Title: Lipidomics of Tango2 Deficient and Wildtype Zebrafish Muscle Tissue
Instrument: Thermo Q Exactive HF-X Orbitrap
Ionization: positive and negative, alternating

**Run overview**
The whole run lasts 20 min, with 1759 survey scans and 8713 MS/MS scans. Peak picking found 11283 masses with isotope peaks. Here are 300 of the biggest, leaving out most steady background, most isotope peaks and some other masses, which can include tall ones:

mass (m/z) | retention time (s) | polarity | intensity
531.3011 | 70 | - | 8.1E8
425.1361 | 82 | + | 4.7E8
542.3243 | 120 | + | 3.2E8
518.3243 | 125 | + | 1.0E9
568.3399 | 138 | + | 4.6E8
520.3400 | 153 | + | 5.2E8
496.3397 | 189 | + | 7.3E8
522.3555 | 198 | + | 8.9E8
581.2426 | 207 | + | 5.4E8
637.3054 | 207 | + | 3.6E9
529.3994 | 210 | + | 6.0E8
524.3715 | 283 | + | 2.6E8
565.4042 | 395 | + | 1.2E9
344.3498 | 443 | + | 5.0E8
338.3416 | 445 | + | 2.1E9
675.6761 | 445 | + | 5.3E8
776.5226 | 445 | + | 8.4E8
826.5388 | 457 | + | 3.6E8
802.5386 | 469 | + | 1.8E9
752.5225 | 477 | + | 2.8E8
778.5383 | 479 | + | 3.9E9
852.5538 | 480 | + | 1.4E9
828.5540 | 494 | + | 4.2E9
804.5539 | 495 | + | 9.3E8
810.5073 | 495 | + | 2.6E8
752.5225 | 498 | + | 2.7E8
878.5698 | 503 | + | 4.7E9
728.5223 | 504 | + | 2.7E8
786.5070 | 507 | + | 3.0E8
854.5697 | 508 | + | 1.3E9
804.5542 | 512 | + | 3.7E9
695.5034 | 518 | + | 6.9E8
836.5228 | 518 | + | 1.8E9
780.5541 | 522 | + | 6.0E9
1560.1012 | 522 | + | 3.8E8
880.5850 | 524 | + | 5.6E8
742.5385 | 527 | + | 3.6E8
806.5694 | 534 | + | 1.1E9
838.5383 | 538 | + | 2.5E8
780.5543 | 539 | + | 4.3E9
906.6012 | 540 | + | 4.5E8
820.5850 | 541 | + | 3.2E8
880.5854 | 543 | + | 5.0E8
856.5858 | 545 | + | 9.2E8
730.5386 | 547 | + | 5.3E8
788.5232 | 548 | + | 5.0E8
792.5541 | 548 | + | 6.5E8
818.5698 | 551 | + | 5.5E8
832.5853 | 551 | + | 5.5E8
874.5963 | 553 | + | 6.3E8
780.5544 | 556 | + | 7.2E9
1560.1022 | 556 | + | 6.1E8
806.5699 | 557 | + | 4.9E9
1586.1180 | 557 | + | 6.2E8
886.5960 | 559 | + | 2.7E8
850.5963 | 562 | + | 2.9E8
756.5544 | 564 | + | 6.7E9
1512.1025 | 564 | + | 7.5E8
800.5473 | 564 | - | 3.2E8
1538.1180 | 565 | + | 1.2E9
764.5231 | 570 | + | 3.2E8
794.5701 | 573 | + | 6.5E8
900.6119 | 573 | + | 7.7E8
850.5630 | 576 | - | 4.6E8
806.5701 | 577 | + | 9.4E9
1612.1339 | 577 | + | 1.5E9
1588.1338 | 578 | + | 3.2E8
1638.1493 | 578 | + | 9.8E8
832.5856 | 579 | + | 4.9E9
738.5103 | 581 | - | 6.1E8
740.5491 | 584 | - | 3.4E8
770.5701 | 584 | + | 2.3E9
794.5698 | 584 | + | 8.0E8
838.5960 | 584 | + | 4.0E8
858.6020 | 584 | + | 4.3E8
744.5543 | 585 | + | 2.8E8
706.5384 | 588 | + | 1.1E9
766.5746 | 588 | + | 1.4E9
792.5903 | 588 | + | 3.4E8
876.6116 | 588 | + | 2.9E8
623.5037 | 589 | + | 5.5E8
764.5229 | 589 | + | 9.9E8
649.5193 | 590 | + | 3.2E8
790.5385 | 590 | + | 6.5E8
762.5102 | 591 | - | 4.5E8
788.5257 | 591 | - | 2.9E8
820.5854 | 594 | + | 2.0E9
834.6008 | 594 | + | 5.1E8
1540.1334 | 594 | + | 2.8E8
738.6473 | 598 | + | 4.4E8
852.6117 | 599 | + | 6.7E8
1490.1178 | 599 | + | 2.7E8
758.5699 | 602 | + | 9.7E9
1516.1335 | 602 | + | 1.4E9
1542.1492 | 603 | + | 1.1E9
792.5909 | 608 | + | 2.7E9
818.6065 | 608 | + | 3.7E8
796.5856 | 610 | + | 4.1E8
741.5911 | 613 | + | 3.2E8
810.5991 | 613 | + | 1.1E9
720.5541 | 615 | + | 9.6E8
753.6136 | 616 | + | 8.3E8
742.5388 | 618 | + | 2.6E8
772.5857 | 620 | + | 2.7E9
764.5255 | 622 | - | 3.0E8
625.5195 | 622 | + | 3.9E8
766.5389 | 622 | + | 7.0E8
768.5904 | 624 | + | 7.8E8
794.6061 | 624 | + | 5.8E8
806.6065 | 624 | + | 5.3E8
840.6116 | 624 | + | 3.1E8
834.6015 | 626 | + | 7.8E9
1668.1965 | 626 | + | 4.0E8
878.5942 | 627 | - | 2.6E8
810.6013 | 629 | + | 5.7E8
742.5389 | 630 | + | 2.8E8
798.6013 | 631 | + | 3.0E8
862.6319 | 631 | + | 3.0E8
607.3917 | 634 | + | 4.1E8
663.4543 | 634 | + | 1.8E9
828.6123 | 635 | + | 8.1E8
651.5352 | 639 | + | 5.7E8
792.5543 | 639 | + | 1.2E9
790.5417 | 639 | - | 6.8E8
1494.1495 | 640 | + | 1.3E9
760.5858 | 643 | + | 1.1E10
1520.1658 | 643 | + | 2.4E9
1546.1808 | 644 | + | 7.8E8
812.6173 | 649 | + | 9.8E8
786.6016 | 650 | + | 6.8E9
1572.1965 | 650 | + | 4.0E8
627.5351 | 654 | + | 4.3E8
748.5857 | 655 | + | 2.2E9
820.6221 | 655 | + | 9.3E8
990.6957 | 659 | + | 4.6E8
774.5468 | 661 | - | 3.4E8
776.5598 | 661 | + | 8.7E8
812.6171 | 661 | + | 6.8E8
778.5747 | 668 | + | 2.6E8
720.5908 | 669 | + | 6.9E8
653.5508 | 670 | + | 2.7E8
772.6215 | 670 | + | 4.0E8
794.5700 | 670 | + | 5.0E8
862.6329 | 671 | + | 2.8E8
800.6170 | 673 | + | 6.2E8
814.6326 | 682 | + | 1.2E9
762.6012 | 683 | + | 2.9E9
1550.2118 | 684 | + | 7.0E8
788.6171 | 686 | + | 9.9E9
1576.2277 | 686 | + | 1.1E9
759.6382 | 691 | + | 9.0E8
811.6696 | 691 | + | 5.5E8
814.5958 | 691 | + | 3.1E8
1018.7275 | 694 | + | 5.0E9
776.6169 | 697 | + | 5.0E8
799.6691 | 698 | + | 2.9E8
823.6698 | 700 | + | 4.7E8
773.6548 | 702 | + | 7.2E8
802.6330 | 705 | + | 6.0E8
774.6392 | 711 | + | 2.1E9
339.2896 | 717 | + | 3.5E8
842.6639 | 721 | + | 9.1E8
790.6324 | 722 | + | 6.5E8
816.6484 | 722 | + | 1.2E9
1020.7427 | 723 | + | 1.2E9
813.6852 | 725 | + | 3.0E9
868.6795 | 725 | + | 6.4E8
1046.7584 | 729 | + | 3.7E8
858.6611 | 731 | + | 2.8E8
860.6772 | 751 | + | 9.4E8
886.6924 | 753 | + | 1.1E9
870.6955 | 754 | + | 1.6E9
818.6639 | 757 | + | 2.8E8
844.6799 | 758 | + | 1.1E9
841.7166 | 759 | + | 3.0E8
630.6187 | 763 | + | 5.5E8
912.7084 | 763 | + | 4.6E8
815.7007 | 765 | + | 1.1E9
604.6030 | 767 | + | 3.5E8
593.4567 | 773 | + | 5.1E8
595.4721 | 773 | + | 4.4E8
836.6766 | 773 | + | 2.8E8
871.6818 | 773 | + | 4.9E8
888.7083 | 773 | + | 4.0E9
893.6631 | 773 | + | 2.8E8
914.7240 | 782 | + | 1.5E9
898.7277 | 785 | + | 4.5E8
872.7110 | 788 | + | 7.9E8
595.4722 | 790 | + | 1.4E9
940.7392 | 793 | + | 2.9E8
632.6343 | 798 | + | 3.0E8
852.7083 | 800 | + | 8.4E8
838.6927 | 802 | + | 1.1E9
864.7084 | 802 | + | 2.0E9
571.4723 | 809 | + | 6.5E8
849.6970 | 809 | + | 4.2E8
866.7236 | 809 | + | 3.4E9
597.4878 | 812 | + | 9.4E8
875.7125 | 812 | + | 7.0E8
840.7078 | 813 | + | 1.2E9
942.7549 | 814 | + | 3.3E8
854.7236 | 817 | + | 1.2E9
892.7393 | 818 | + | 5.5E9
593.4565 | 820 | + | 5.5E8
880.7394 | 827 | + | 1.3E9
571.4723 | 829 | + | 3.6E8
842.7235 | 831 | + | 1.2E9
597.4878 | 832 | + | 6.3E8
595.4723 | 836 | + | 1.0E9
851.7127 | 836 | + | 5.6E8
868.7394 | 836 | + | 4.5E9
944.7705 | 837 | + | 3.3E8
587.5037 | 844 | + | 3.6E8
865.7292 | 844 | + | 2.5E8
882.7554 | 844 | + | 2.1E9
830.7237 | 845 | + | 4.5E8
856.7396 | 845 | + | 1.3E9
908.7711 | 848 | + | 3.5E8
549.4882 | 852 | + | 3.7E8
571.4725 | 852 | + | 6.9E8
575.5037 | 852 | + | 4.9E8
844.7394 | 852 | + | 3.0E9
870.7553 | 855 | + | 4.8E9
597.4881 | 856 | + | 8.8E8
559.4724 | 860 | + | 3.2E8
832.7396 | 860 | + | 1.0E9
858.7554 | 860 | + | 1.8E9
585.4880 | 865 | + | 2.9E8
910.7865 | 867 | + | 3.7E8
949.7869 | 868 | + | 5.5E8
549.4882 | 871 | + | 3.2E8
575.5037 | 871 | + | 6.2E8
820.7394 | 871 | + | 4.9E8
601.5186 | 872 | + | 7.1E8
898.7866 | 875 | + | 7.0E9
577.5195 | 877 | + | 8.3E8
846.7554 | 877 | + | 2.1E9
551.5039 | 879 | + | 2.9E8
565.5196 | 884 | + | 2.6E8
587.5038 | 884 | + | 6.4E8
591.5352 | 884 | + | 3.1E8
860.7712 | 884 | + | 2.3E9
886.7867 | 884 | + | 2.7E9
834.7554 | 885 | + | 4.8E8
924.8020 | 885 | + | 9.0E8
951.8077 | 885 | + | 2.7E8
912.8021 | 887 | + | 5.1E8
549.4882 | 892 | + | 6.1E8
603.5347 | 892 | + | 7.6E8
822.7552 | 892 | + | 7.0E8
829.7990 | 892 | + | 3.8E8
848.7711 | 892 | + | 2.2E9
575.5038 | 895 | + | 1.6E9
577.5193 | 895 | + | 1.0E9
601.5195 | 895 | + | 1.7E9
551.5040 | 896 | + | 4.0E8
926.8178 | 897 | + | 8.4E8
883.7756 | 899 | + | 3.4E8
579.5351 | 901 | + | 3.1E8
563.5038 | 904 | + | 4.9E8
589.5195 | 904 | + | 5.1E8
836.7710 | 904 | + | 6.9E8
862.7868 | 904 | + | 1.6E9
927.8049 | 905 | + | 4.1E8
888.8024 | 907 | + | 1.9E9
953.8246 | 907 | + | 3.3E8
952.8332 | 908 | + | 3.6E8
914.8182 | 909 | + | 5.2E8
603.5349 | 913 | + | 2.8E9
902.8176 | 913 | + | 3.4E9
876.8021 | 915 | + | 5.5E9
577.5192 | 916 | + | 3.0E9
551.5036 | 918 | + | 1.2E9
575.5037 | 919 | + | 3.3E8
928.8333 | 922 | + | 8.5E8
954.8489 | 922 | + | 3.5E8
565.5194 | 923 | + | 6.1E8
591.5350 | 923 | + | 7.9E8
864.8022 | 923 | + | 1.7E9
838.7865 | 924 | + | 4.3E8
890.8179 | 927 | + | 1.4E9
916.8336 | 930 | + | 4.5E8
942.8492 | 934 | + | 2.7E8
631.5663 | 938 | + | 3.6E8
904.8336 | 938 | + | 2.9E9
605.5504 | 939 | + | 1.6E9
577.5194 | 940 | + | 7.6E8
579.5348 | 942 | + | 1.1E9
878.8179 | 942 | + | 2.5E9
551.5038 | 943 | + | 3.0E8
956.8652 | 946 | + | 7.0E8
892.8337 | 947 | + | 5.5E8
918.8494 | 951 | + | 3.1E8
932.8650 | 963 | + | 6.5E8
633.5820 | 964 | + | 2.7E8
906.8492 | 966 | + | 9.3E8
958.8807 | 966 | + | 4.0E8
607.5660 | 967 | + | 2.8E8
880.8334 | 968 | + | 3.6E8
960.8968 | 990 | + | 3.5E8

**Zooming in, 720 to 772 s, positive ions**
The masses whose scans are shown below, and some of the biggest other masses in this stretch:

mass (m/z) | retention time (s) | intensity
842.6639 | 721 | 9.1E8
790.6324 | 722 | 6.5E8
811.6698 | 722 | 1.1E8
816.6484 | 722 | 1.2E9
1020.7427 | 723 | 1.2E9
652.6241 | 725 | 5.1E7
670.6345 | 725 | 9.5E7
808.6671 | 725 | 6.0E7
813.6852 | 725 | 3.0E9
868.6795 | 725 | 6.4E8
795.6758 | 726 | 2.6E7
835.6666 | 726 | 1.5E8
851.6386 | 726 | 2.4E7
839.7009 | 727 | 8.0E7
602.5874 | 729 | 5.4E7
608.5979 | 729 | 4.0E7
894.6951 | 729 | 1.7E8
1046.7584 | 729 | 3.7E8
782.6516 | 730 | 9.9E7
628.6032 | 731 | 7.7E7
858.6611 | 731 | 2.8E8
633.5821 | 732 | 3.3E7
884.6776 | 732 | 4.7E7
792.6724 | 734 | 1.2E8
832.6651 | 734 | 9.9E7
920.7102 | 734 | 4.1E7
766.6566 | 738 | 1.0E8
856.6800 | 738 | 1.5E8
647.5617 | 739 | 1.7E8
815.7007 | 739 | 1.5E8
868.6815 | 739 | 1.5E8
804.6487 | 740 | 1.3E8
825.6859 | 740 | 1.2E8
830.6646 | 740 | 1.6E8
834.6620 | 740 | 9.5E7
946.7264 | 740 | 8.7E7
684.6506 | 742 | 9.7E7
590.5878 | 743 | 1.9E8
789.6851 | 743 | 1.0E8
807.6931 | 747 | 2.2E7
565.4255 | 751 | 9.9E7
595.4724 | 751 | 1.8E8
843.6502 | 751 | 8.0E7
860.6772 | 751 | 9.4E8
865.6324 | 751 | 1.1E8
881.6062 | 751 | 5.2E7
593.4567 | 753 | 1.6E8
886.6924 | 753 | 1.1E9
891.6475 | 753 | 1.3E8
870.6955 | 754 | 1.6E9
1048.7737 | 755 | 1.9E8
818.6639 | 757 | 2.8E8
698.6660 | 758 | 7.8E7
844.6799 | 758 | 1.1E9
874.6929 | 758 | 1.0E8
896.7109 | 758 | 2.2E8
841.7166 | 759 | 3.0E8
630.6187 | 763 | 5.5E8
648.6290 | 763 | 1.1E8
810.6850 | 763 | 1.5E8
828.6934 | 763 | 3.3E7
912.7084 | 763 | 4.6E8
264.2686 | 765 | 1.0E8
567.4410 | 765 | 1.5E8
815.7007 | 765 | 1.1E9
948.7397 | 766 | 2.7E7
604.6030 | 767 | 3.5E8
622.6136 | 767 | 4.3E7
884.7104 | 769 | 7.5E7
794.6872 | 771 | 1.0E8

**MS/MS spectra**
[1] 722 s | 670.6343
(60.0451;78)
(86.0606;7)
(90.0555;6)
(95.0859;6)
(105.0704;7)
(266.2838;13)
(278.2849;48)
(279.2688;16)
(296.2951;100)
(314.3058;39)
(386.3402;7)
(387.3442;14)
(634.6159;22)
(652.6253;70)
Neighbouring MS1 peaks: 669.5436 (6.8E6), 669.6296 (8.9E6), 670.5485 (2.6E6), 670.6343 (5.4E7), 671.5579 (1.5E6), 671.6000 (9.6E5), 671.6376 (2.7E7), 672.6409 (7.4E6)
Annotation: Likely formula C41H83NO5 ([M+H]+, ion C41H84NO5+). Estimated probability 0.99. Class: Sphingolipids.
Peak formulas, by exact mass: 652.6253 C41H82NO4+ loss of H2O | 634.6159 C41H80NO3+ loss of 2 H2O | 314.3058 C19H40NO2+ | 296.2951 C19H38NO+ | 279.2688 C19H35O+ | 278.2849 C19H36N+ | 105.0704 C8H9+ | 95.0859 C7H11+ | 90.0555 C3H8NO2+ | 86.0606 C4H8NO+ | 60.0451 C2H6NO+

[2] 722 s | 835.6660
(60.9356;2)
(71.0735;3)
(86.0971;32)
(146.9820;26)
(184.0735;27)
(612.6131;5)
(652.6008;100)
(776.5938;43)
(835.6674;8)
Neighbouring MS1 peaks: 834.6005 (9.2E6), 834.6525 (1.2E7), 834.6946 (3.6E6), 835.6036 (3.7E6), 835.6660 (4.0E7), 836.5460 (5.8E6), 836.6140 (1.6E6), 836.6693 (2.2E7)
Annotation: [M+Na]+ of SM 42:2;O2, C47H93N2O6P. Estimated probability 0.94.
Peak formulas, by exact mass: 835.6674 C47H93N2NaO6P+ (precursor) | 776.5938 C44H84NNaO6P+ loss of C3H9N | 652.6008 C42H79NNaO2+ loss of C5H14NO4P | 146.9820 C2H5NaO4P+ | 86.0971 C5H12N+

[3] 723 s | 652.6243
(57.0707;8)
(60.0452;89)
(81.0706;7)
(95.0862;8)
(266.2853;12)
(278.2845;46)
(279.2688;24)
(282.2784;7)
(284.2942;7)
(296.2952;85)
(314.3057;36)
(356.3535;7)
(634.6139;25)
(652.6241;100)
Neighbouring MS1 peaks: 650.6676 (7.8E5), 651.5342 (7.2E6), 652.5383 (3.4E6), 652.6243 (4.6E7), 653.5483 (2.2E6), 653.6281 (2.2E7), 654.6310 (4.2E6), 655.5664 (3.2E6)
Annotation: Elutes with scan 1, and the two masses fit one molecule, C41H83NO5, as [M+H]+ there and [M+H-H2O]+ here. That would make the ion C41H82NO4+.
Peak formulas, by exact mass: 652.6241 C41H82NO4+ (precursor) | 634.6139 C41H80NO3+ loss of H2O | 356.3535 C22H46NO2+ | 314.3057 C19H40NO2+ | 296.2952 C19H38NO+ | 279.2688 C19H35O+ | 278.2845 C19H36N+ | 266.2853 C18H36N+ | 95.0862 C7H11+ | 81.0706 C6H9+ | 60.0452 C2H6NO+ | 57.0707 C4H9+

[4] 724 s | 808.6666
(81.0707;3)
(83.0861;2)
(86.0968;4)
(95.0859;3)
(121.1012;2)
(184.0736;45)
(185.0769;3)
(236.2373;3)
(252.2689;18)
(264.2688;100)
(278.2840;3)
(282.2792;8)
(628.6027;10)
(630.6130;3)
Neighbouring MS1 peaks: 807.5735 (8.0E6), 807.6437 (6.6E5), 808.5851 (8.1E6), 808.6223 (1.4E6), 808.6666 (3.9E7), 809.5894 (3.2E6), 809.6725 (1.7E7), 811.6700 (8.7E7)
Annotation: Fragments are those of a hexosylceramide. Mass fits HexCer 18:1;O2/24:2, C48H89NO8, as [M+H]+.
Peak formulas, by exact mass: 282.2792 C18H36NO+ | 264.2688 C18H34N+ | 252.2689 C17H34N+

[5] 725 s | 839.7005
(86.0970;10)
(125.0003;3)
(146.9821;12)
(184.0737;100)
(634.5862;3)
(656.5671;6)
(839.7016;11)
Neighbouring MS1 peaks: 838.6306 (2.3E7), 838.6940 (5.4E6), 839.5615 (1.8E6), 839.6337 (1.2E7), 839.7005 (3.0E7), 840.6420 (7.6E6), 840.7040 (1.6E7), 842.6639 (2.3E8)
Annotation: Likely formula C49H95N2O6P ([M+H]+, ion C49H96N2O6P+). Estimated probability 0.95.
Peak formulas, by exact mass: 839.7016 C49H96N2O6P+ (precursor) | 184.0737 C5H15NO4P+ | 86.0970 C5H12N+

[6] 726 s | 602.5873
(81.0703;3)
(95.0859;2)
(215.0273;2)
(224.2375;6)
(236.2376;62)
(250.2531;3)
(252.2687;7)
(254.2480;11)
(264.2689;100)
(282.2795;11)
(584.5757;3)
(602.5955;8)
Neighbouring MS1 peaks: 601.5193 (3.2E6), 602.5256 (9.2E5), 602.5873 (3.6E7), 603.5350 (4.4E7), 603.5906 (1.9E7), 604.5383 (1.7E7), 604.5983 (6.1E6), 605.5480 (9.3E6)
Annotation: [M+H-H2O]+ of Cer 40:2;O2, C40H77NO3 (rule-based lipid annotation).
Peak formulas, by exact mass: 602.5955 C40H76NO2+ (precursor) | 282.2795 C18H36NO+ | 264.2689 C18H34N+ | 254.2480 C16H32NO+ | 252.2687 C17H34N+ | 236.2376 C16H30N+ | 224.2375 C15H30N+

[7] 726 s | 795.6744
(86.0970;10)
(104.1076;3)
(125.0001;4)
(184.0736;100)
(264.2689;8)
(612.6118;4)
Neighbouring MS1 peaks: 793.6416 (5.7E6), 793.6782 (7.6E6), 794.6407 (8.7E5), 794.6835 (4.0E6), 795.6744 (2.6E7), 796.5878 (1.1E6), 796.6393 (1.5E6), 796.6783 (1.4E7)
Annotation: A weak lead: SM 42:2;O2, C47H93N2O6P, [M+H-H2O]+. Another ion of the same compound would help confirm this. Estimated probability 0.57.
Peak formulas, by exact mass: 264.2689 C18H34N+ | 184.0736 C5H15NO4P+ | 86.0970 C5H12N+

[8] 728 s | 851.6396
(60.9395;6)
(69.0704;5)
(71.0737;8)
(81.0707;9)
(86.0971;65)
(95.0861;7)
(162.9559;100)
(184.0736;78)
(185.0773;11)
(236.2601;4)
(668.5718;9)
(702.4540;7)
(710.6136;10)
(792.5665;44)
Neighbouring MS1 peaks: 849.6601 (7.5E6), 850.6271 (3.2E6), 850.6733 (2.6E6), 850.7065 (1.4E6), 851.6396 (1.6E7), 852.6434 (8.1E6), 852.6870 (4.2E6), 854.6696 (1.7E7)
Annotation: Elutes with scan 2, and the two masses fit one molecule, C47H93N2O6P, as [M+Na]+ there and [M+K]+ here. So this ion is probably C47H93KN2O6P+.
Peak formulas, by exact mass: 162.9559 C2H5KO4P+ | 95.0861 C7H11+ | 86.0971 C5H12N+ | 81.0707 C6H9+ | 69.0704 C5H9+

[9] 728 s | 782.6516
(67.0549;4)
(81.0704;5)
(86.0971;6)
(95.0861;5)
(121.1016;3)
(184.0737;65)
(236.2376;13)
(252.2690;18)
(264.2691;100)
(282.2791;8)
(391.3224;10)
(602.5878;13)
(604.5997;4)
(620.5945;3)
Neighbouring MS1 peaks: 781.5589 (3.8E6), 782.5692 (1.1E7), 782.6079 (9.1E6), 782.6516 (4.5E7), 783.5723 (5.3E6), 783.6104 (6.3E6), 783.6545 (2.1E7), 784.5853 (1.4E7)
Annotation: The fragments point to hexosylceramide: HexCer 18:1;O2/22:1, C46H87NO8, [M+H]+.
Peak formulas, by exact mass: 602.5878 C40H76NO2+ loss of C6H12O6 | 391.3224 C25H43O3+ | 282.2791 C18H36NO+ | 264.2691 C18H34N+ | 252.2690 C17H34N+ | 236.2376 C16H30N+ | 95.0861 C7H11+ | 81.0704 C6H9+

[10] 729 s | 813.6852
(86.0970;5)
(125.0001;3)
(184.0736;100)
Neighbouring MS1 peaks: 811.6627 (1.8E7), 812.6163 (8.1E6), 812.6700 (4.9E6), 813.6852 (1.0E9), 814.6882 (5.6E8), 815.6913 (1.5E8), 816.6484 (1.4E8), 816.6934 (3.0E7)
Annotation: Elutes with scan 2, and the two masses fit one molecule, C47H93N2O6P, as [M+Na]+ there and [M+H]+ here. [M+H]+ of SM 42:2;O2, C47H93N2O6P. Estimated probability 0.98.
Peak formulas, by exact mass: 184.0736 C5H15NO4P+ | 86.0970 C5H12N+

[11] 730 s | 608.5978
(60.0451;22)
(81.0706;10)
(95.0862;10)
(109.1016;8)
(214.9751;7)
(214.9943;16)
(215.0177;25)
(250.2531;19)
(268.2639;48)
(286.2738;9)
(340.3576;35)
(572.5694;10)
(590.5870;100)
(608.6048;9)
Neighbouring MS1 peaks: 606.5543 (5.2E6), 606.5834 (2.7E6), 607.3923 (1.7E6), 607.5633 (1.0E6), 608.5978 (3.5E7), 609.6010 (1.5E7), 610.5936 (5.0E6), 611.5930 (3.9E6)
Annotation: Likely formula C39H77NO3 ([M+H]+, ion C39H78NO3+). Estimated probability 0.94.
Peak formulas, by exact mass: 608.6048 C39H78NO3+ (precursor) | 590.5870 C39H76NO2+ loss of H2O | 340.3576 C22H46NO+ | 268.2639 C17H34NO+ | 250.2531 C17H32N+ | 109.1016 C8H13+ | 95.0862 C7H11+ | 81.0706 C6H9+ | 60.0451 C2H6NO+

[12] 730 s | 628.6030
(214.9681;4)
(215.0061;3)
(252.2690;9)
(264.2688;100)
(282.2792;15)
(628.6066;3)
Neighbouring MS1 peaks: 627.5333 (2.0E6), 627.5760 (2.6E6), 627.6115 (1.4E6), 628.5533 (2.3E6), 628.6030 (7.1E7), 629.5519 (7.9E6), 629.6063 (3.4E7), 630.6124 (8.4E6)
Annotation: Cer 18:1;O2/24:2, C42H79NO3, [M+H-H2O]+; ceramide by its class-specific fragments.
Peak formulas, by exact mass: 628.6066 C42H78NO2+ (precursor) | 282.2792 C18H36NO+ | 264.2688 C18H34N+ | 252.2690 C17H34N+

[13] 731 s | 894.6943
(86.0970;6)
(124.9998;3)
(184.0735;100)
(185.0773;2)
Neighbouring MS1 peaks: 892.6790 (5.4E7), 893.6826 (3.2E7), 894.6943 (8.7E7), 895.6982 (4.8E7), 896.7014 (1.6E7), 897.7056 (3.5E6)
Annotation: [M+H]+ of PC 44:4, C52H96NO8P (rule-based lipid annotation).
Peak formulas, by exact mass: 184.0735 C5H15NO4P+ | 86.0970 C5H12N+

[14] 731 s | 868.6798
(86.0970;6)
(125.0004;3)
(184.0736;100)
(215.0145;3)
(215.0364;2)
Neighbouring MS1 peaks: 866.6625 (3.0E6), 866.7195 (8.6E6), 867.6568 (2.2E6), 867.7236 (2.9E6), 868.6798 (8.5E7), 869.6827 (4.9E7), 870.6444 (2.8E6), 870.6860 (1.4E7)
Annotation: Level 3: PC 42:3 | C50H94NO8P | [M+H]+.
Peak formulas, by exact mass: 184.0736 C5H15NO4P+ | 86.0970 C5H12N+

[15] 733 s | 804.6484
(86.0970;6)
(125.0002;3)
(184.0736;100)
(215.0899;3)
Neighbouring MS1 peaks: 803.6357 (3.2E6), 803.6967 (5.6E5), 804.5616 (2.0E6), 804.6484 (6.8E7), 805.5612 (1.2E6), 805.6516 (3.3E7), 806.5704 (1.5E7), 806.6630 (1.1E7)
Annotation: Lipid: PC 37:0 (C45H90NO8P, [M+H]+).
Peak formulas, by exact mass: 184.0736 C5H15NO4P+ | 86.0970 C5H12N+

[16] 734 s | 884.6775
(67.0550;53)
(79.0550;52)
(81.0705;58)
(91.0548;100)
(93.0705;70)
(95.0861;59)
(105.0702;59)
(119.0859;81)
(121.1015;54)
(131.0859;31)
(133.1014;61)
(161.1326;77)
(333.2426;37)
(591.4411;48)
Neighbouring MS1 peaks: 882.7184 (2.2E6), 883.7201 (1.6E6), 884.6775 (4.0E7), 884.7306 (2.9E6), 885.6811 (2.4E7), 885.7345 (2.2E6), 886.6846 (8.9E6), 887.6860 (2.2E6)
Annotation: [M+NH4]+ of TG 54:12, C57H86O6 (rule-based lipid annotation).
Peak formulas, by exact mass: 591.4411 C39H59O4+ | 333.2426 C21H33O3+ | 161.1326 C12H17+ | 133.1014 C10H13+ | 131.0859 C10H11+ | 121.1015 C9H13+ | 119.0859 C9H11+ | 105.0702 C8H9+ | 95.0861 C7H11+ | 93.0705 C7H9+ | 91.0548 C7H7+ | 81.0705 C6H9+ | 79.0550 C6H7+ | 67.0550 C5H7+

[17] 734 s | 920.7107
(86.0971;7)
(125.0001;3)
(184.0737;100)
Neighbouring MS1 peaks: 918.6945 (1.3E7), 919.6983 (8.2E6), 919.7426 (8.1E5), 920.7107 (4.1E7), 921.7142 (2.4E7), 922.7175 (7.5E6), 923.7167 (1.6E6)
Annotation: Likely formula C54H98NO8P ([M+H]+, ion C54H99NO8P+). Estimated probability 0.99.
Peak formulas, by exact mass: 184.0737 C5H15NO4P+ | 86.0971 C5H12N+

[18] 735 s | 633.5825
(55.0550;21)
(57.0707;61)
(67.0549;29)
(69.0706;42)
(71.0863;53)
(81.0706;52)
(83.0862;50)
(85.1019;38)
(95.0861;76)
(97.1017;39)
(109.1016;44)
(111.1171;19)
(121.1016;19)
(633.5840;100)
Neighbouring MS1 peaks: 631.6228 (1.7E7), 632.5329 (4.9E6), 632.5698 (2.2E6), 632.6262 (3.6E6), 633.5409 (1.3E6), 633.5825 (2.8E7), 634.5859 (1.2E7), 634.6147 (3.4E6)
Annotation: Ion formula C41H77O4+; adduct and structure open. Estimated probability 0.93.
Peak formulas, by exact mass: 633.5840 C41H77O4+ (precursor) | 121.1016 C9H13+ | 111.1171 C8H15+ | 109.1016 C8H13+ | 97.1017 C7H13+ | 95.0861 C7H11+ | 85.1019 C6H13+ | 83.0862 C6H11+ | 81.0706 C6H9+ | 71.0863 C5H11+ | 69.0706 C5H9+ | 67.0549 C5H7+ | 57.0707 C4H9+ | 55.0550 C4H7+

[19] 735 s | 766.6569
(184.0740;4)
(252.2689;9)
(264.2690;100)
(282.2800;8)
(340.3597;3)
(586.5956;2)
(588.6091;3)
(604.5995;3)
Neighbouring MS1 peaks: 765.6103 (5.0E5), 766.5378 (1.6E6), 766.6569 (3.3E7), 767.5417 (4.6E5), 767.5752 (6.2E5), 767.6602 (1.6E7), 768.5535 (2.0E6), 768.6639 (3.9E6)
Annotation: Likely formula C46H89NO8 ([M+H-H2O]+, ion C46H88NO7+). Estimated probability 0.98.
Peak formulas, by exact mass: 282.2800 C18H36NO+ | 264.2690 C18H34N+ | 252.2689 C17H34N+

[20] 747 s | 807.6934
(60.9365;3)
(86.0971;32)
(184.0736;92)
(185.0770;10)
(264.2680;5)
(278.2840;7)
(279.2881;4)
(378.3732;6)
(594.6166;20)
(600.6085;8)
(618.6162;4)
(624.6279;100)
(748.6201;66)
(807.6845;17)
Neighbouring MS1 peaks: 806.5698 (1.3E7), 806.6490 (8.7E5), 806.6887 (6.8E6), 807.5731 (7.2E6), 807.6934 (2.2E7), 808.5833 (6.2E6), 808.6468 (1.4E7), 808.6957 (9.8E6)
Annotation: Neutral losses: C3H9N to 748.6201. Fragments with one fitting formula: 86.0971 C5H12N+. No confident formula. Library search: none.

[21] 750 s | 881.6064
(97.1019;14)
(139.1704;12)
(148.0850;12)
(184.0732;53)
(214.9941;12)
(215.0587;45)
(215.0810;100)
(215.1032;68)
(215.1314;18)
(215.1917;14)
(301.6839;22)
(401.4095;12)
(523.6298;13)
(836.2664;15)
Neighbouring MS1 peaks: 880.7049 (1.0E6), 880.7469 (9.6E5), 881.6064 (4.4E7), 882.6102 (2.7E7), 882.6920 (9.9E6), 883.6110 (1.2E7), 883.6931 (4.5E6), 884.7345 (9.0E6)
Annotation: Fragments with one fitting formula: 97.1019 C7H13+. No confident formula. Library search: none.

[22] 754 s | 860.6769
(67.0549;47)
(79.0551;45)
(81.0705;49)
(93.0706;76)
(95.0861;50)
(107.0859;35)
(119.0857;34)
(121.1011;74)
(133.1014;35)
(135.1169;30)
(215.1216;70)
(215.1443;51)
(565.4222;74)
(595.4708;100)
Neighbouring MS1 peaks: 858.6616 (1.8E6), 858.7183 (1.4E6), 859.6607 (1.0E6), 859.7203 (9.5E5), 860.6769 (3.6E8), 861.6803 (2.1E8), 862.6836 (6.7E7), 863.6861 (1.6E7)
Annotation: Ion formula C55H90NO6+; adduct and structure open. Estimated probability 1.00. Class: Glycerolipids.
Peak formulas, by exact mass: 215.1443 C15H19O+ | 135.1169 C10H15+ | 133.1014 C10H13+ | 121.1011 C9H13+ | 119.0857 C9H11+ | 107.0859 C8H11+ | 95.0861 C7H11+ | 93.0706 C7H9+ | 81.0705 C6H9+ | 79.0551 C6H7+ | 67.0549 C5H7+

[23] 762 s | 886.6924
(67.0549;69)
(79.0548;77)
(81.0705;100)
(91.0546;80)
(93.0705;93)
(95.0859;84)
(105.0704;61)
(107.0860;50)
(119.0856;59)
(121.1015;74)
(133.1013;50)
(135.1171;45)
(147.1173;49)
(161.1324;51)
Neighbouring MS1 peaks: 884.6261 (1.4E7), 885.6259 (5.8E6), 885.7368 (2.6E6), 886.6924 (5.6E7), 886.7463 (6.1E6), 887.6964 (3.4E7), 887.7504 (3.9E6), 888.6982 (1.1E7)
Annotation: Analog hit: TG 58:12 | [M+NH4]+ | delta -54.0470 | -C4H6. Formula C57H88O6, [M+NH4]+. The formula is firmer than the structure.
Peak formulas, by exact mass: 161.1324 C12H17+ | 147.1173 C11H15+ | 135.1171 C10H15+ | 133.1013 C10H13+ | 121.1015 C9H13+ | 119.0856 C9H11+ | 107.0860 C8H11+ | 105.0704 C8H9+ | 95.0859 C7H11+ | 93.0705 C7H9+ | 91.0546 C7H7+ | 81.0705 C6H9+ | 79.0548 C6H7+ | 67.0549 C5H7+

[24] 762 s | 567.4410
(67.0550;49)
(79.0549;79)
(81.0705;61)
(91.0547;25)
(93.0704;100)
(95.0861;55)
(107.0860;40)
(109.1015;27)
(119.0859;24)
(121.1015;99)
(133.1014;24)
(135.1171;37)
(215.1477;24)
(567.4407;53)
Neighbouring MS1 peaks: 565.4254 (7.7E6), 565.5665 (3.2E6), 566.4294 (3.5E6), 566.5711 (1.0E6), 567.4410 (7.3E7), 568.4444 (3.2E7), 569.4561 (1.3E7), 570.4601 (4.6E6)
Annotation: Ion formula C37H59O4+; adduct and structure open. Estimated probability 0.99.
Peak formulas, by exact mass: 567.4407 C37H59O4+ (precursor) | 135.1171 C10H15+ | 133.1014 C10H13+ | 121.1015 C9H13+ | 119.0859 C9H11+ | 109.1015 C8H13+ | 107.0860 C8H11+ | 95.0861 C7H11+ | 93.0704 C7H9+ | 91.0547 C7H7+ | 81.0705 C6H9+ | 79.0549 C6H7+ | 67.0550 C5H7+

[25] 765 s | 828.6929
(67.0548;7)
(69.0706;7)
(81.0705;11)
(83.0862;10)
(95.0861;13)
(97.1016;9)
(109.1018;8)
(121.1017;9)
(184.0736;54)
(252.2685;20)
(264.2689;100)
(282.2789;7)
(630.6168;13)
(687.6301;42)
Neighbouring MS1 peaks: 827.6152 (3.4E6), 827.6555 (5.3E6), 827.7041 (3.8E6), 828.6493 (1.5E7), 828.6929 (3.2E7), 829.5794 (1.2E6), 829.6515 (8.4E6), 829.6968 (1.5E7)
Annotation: Fragments with one fitting formula: 121.1017 C9H13+, 109.1018 C8H13+, 97.1016 C7H13+, 95.0861 C7H11+, 83.0862 C6H11+, 81.0705 C6H9+, 69.0706 C5H9+, 67.0548 C5H7+. No confident formula. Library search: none.

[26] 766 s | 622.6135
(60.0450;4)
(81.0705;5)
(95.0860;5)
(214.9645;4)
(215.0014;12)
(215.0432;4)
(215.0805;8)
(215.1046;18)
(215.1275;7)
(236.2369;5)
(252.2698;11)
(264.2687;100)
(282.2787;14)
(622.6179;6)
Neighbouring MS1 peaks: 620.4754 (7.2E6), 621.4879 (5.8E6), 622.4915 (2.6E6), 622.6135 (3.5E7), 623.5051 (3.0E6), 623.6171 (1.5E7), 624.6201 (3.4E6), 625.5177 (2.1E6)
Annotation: ceramide; Cer 18:1;O2/22:0; C40H79NO3; [M+H]+.
Peak formulas, by exact mass: 622.6179 C40H80NO3+ (precursor) | 264.2687 C18H34N+ | 252.2698 C17H34N+ | 95.0860 C7H11+ | 81.0705 C6H9+

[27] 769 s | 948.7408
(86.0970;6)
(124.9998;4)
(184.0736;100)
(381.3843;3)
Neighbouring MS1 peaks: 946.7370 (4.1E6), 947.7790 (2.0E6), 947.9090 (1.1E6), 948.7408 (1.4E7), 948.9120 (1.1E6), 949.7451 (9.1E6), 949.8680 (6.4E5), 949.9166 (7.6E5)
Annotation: Probably PC 48:5, C56H102NO8P, as [M+H]+. Estimated probability 0.86.
Peak formulas, by exact mass: 184.0736 C5H15NO4P+ | 86.0970 C5H12N+

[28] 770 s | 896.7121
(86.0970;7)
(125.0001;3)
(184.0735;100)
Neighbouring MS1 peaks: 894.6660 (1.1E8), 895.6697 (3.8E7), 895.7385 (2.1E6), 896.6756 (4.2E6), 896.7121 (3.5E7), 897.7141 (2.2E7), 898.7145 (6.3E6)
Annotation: Probably PC 44:3, C52H98NO8P, as [M+H]+. Estimated probability 0.87.
Peak formulas, by exact mass: 184.0735 C5H15NO4P+ | 86.0970 C5H12N+

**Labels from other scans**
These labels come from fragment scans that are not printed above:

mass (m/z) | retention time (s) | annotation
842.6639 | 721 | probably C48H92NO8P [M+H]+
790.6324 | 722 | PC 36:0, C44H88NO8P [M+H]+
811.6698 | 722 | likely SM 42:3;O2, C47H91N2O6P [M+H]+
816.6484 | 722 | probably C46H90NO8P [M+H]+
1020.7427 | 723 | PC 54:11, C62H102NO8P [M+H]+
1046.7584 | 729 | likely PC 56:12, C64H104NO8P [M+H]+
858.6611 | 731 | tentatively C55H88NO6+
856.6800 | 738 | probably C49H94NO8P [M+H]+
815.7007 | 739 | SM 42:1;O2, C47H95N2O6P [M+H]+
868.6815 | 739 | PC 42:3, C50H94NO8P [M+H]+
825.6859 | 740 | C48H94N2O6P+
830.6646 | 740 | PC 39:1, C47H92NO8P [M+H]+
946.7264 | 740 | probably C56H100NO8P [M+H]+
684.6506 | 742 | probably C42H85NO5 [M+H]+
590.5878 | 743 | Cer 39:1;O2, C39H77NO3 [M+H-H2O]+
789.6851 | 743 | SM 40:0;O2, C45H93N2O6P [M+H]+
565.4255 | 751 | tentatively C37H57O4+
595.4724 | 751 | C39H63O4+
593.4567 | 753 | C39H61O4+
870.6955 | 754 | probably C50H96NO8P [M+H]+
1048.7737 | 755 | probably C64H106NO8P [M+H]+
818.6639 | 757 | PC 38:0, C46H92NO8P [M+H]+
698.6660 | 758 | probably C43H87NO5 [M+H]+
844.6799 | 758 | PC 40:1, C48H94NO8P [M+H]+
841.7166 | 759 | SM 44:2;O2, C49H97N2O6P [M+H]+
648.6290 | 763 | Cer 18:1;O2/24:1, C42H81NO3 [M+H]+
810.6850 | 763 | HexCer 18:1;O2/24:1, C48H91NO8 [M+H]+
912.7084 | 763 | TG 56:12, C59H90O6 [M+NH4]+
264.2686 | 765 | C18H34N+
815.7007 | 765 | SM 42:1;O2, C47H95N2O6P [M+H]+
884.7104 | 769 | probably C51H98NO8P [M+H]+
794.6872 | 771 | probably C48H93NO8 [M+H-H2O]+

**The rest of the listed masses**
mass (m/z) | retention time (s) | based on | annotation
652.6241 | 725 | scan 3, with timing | probably [M+H-H2O]+ of the molecule that gives 670.6345 (C41H83NO5)
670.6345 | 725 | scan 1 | probably C41H83NO5 [M+H]+
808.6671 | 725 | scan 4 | HexCer 18:1;O2/24:2, C48H89NO8 [M+H]+
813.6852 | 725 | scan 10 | SM 42:2;O2, C47H93N2O6P [M+H]+
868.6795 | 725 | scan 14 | PC 42:3, C50H94NO8P [M+H]+
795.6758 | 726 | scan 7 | tentatively SM 42:2;O2, C47H93N2O6P [M+H-H2O]+
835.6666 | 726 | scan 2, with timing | probably [M+Na]+ of the molecule that gives 813.6852 (SM 42:2;O2)
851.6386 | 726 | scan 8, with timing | probably [M+K]+ of the molecule that gives 813.6852 (SM 42:2;O2)
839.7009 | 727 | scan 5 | probably C49H95N2O6P [M+H]+
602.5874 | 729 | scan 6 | Cer 40:2;O2, C40H77NO3 [M+H-H2O]+
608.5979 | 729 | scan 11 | probably C39H77NO3 [M+H]+
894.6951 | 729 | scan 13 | PC 44:4, C52H96NO8P [M+H]+
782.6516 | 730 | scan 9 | HexCer 18:1;O2/22:1, C46H87NO8 [M+H]+
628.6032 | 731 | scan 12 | Cer 18:1;O2/24:2, C42H79NO3 [M+H-H2O]+
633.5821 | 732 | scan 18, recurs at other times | C41H77O4+ (perhaps background, or a peak's tail)
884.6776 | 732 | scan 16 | TG 54:12, C57H86O6 [M+NH4]+
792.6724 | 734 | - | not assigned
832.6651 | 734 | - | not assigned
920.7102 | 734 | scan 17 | probably C54H98NO8P [M+H]+
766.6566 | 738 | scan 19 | probably C46H89NO8 [M+H-H2O]+
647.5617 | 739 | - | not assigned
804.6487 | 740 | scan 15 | PC 37:0, C45H90NO8P [M+H]+
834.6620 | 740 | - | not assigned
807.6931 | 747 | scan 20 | not assigned
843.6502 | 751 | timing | probably [M+H]+ of the molecule that gives 860.6772 (C55H86O6)
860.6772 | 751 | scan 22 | C55H90NO6+, which with 843.6502, 865.6324 and 881.6062 fits [M+NH4]+ of C55H86O6
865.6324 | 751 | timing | probably [M+Na]+ of the molecule that gives 860.6772 (C55H86O6)
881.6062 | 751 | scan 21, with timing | probably [M+K]+ of the molecule that gives 860.6772 (C55H86O6)
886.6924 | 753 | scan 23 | probably C57H88O6 [M+NH4]+
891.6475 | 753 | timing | probably [M+Na]+ of the molecule that gives 886.6924 (C57H88O6)
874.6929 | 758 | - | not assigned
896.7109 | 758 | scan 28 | likely PC 44:3, C52H98NO8P [M+H]+
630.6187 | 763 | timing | probably [M+H-H2O]+ of the molecule that gives 648.6290 (Cer 18:1;O2/24:1)
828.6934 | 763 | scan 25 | not assigned
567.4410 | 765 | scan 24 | C37H59O4+
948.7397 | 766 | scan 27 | likely PC 48:5, C56H102NO8P [M+H]+
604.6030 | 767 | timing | probably [M+H-H2O]+ of the molecule that gives 622.6136 (Cer 18:1;O2/22:0)
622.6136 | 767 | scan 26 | Cer 18:1;O2/22:0, C40H79NO3 [M+H]+

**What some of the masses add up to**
- At 725 s, 3 masses probably come from one molecule, SM 42:2;O2 (C47H93N2O6P): 813.6852 [M+H]+, 835.6666 [M+Na]+ and 851.6386 [M+K]+.
- At 725 s, 2 masses probably come from one molecule, C41H83NO5: 670.6345 [M+H]+ and 652.6241 [M+H-H2O]+.
- At 751 s, 4 masses probably come from one molecule, C55H86O6: 860.6772 [M+NH4]+, 843.6502 [M+H]+, 865.6324 [M+Na]+ and 881.6062 [M+K]+.
- At 753 s, 2 masses probably come from one molecule, C57H88O6: 886.6924 [M+NH4]+ and 891.6475 [M+Na]+.
- At 763 s, 2 masses probably come from one molecule, Cer 18:1;O2/24:1 (C42H81NO3): 648.6290 [M+H]+ and 630.6187 [M+H-H2O]+.
- At 767 s, 2 masses probably come from one molecule, Cer 18:1;O2/22:0 (C40H79NO3): 622.6136 [M+H]+ and 604.6030 [M+H-H2O]+.